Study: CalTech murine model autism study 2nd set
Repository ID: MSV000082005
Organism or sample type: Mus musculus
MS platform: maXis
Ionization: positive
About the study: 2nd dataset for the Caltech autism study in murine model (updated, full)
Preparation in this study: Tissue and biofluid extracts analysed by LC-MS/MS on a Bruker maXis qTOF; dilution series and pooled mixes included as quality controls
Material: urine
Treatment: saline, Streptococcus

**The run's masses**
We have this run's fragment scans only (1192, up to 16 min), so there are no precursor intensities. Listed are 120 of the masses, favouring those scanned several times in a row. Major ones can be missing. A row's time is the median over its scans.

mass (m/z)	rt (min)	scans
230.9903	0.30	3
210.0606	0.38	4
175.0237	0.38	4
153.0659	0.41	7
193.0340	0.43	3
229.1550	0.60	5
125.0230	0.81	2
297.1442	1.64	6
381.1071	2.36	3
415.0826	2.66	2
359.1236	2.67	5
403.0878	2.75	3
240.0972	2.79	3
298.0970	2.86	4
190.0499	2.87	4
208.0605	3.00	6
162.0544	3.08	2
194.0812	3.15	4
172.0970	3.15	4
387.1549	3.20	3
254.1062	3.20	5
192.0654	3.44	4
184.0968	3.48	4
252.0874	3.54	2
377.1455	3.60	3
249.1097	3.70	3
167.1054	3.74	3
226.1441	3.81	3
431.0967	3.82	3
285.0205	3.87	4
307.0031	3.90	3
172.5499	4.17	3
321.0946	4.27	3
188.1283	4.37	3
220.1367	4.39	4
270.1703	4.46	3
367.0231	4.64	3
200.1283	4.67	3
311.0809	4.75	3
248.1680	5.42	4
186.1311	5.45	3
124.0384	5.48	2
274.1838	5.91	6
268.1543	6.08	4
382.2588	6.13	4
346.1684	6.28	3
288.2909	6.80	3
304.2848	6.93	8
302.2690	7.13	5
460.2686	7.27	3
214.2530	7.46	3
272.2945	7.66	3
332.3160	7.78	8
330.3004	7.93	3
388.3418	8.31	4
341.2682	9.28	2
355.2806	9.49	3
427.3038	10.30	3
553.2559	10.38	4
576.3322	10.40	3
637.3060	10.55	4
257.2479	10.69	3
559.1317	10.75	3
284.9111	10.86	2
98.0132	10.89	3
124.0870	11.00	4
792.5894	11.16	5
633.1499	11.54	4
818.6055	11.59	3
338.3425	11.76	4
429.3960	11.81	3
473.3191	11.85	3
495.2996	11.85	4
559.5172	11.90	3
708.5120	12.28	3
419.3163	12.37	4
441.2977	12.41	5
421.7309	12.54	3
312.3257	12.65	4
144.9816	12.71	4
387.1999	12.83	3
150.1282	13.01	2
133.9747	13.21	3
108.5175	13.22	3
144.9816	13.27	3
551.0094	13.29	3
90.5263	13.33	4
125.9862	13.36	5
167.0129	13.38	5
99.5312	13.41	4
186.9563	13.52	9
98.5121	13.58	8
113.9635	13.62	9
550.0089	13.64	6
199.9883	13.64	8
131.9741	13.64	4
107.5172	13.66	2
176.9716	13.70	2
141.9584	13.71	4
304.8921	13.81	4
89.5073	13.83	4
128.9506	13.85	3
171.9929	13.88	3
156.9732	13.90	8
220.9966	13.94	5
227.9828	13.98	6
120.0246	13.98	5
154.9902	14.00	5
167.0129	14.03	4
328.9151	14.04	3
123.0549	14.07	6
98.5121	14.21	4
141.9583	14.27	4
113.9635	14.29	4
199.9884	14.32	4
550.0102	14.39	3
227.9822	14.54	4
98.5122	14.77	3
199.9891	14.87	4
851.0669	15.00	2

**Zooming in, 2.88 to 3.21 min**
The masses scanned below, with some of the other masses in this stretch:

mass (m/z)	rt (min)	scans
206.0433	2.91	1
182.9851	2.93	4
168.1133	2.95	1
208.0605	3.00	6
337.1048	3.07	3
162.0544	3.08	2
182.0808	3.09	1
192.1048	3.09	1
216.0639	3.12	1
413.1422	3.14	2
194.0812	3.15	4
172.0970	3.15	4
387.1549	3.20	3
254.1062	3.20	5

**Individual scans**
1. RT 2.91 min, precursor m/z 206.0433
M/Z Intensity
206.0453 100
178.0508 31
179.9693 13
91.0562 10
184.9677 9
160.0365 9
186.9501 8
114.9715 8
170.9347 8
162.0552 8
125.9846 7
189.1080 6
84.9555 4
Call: Composition C10H8NO4+; not identified further. A better scan would help confirm this.

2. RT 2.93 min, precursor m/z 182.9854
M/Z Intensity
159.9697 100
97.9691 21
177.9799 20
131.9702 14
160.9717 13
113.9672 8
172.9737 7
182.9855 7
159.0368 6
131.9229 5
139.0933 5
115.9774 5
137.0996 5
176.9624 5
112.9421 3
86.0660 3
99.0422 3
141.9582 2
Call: Likely inorganic or metal-containing ion.

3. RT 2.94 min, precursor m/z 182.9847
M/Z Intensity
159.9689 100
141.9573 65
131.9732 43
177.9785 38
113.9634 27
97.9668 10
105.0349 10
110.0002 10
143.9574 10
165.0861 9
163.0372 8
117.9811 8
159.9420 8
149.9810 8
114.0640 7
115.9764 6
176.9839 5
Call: Likely inorganic or metal-containing ion.

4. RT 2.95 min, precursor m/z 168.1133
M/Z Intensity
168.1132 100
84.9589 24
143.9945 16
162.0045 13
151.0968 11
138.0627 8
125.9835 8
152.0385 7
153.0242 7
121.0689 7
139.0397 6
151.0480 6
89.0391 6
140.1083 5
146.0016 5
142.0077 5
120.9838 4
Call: No formula scored well. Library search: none.

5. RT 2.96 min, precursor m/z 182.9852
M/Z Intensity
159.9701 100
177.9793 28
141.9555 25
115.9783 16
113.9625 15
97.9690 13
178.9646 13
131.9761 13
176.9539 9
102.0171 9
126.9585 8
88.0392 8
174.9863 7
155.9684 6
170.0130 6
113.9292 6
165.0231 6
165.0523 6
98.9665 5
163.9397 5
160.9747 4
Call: Likely inorganic or metal-containing ion.

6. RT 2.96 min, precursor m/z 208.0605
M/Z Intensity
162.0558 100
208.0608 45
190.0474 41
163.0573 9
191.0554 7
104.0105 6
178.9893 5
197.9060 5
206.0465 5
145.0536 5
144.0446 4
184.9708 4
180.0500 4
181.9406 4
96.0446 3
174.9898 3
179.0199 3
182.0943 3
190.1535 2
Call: Ion C10H10NO4+, likely [M+H]+ of C10H9NO4; structure open. A better scan would help confirm this.
Peaks: 208.0608 = precursor; 162.0558 = C9H8NO2+ (loss of CH2O2); 144.0446 = C9H6NO+ (loss of CH2O2 + H2O)

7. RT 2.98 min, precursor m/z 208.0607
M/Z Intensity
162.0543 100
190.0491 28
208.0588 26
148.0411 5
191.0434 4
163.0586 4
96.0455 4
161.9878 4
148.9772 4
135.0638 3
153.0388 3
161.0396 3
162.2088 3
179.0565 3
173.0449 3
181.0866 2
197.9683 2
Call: Ion C10H10NO4+, likely [M+H]+ of C10H9NO4; structure open. A better scan would help confirm this.
Peaks: 208.0588 = precursor; 190.0491 = C10H8NO3+ (loss of H2O); 162.0543 = C9H8NO2+ (loss of CH2O2)

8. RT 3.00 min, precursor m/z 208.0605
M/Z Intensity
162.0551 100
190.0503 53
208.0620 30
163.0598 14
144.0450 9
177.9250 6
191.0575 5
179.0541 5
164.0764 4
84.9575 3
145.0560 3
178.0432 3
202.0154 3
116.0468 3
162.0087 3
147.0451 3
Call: Ion C10H10NO4+, likely [M+H]+ of C10H9NO4; structure open.
Peaks: 208.0620 = precursor; 190.0503 = C10H8NO3+ (loss of H2O); 162.0551 = C9H8NO2+ (loss of CH2O2); 144.0450 = C9H6NO+ (loss of CH2O2 + H2O)
Ranked candidates for C10H9NO4 [M+H]+: 2-(6-hydroxy-2-oxo-1,3-dihydroindol-3-yl)acetic acid, O=C(O)CC1C(=O)Nc2cc(O)ccc21, p=0.08; 2-(7-hydroxy-2-oxo-1,3-dihydroindol-3-yl)acetic acid, O=C(O)CC1C(=O)Nc2c(O)cccc21, p=0.07; 2-(5-hydroxy-2-oxo-1,3-dihydroindol-3-yl)acetic acid, O=C(O)CC1C(=O)Nc2ccc(O)cc21 (in silico), p=0.05; something else, p=0.80

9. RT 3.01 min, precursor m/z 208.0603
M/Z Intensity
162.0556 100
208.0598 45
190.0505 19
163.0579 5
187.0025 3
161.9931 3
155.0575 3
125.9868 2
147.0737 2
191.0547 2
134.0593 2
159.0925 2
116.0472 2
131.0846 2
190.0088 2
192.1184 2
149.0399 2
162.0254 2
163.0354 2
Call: Ion C10H10NO4+, likely [M+H]+ of C10H9NO4; structure open. A better scan would help confirm this.
Peaks: 208.0598 = precursor; 190.0505 = C10H8NO3+ (loss of H2O); 162.0556 = C9H8NO2+ (loss of CH2O2)

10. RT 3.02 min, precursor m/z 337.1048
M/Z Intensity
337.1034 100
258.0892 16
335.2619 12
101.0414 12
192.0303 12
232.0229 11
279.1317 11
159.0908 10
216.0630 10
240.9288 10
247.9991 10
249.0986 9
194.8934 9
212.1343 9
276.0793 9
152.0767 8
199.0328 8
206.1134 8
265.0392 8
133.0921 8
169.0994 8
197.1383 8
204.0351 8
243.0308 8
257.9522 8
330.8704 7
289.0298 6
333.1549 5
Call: Tentative composition C18H18NaO5+. Another ion of the same compound would help confirm this.

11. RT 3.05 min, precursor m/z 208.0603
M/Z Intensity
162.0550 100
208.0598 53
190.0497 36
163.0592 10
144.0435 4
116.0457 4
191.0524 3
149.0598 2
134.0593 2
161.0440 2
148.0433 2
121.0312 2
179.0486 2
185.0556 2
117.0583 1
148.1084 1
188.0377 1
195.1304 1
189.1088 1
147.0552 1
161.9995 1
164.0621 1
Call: Ion C10H10NO4+, likely [M+H]+ of C10H9NO4; structure open.
Peaks: 208.0598 = precursor; 190.0497 = C10H8NO3+ (loss of H2O); 162.0550 = C9H8NO2+ (loss of CH2O2)
Ranked candidates for C10H9NO4 [M+H]+: 2-(6-hydroxy-2-oxo-1,3-dihydroindol-3-yl)acetic acid, O=C(O)CC1C(=O)Nc2cc(O)ccc21, p=0.08; 2-(7-hydroxy-2-oxo-1,3-dihydroindol-3-yl)acetic acid, O=C(O)CC1C(=O)Nc2c(O)cccc21, p=0.07; 2-(5-hydroxy-2-oxo-1,3-dihydroindol-3-yl)acetic acid, O=C(O)CC1C(=O)Nc2ccc(O)cc21 (in silico), p=0.05; something else, p=0.80

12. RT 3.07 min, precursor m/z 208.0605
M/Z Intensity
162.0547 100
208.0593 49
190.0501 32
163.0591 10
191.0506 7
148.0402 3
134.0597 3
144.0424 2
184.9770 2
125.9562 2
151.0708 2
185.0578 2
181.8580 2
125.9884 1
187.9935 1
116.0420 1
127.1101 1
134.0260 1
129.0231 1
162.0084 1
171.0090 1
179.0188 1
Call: Ion C10H10NO4+, likely [M+H]+ of C10H9NO4; structure open. A better scan would help confirm this.
Peaks: 208.0593 = precursor; 190.0501 = C10H8NO3+ (loss of H2O); 162.0547 = C9H8NO2+ (loss of CH2O2)

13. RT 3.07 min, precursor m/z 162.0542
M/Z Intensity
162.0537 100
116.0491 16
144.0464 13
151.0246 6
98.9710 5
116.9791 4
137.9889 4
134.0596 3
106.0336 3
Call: Precursor loses CO to 134.0596, CH2O2 to 116.0491. No formula scored well. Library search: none.

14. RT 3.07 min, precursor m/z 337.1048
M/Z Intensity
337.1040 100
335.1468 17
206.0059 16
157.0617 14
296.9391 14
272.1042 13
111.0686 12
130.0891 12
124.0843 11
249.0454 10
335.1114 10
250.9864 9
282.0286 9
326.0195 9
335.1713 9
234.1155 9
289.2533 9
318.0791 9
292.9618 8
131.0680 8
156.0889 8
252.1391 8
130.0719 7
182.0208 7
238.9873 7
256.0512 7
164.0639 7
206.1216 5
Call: Composition C18H18NaO5+; not identified further. Another ion of the same compound would help confirm this.

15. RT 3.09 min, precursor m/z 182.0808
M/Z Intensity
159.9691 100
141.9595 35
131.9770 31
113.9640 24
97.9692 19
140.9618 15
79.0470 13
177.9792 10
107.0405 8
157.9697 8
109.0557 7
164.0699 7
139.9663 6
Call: Likely inorganic or metal-containing ion.

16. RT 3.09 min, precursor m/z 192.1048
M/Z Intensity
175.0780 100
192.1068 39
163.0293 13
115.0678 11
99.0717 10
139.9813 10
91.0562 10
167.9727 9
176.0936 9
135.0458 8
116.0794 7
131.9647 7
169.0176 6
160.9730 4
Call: Tentative composition C8H18NO2S+. A better scan would help confirm this.
Peaks: 192.1068 = precursor; 175.0780 = C8H15O2S+ (loss of NH3)

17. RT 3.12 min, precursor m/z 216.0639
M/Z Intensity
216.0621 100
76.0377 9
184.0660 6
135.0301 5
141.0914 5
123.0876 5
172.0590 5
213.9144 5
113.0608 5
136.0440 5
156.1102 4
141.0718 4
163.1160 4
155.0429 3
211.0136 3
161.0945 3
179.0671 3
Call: Composition C10H11NNaO3+; not identified further. Another ion of the same compound would help confirm this.

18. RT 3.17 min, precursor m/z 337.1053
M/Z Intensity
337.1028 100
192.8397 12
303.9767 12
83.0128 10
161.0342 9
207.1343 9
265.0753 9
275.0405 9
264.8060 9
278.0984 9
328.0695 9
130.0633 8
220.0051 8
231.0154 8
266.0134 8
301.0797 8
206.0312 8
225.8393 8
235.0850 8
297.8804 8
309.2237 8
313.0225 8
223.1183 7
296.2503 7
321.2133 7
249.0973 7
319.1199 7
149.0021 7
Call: Composition C18H18NaO5+; not identified further. Another ion of the same compound would help confirm this.

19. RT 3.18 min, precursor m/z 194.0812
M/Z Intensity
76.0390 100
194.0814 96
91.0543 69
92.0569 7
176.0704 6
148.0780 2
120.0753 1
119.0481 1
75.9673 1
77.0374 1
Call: Phenylacetylglycine, C10H11NO3, [M+H]+, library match (level 2). SMILES O=C(O)CN=C(O)Cc1ccccc1. (Organic acids and derivatives / Carboxylic acids and derivatives).
Peaks: 194.0814 = precursor; 176.0704 = C10H10NO2+ (loss of H2O); 91.0543 = C7H7+ benzyl/tropylium; 76.0390 = C2H6NO2+ (loss of C8H6O)

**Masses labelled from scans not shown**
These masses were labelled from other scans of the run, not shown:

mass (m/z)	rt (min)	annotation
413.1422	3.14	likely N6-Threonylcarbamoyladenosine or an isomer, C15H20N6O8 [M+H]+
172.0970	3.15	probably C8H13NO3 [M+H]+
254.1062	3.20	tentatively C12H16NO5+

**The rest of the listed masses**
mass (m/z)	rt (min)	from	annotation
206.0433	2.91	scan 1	probably C10H8NO4+
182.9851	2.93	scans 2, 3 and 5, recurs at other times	probably an inorganic or metal-containing ion (perhaps background, or a peak's tail)
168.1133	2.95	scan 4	unlabelled
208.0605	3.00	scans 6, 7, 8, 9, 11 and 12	probably C10H9NO4 [M+H]+
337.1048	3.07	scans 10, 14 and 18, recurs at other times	tentatively C18H18NaO5+ (perhaps background, or a peak's tail)
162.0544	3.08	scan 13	unlabelled
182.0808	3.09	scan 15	probably an inorganic or metal-containing ion
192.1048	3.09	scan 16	tentatively C8H18NO2S+
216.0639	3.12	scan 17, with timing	probably [M+Na]+ of the molecule that gives 194.0812 (putatively Phenylacetylglycine)
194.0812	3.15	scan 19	putatively Phenylacetylglycine, C10H11NO3 [M+H]+
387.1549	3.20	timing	probably [2M+H]+ of the molecule that gives 194.0812 (putatively Phenylacetylglycine)

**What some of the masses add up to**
- At 3.15 min, 3 masses probably come from one molecule, putatively Phenylacetylglycine (C10H11NO3): 194.0812 [M+H]+, 216.0639 [M+Na]+ and 387.1549 [2M+H]+.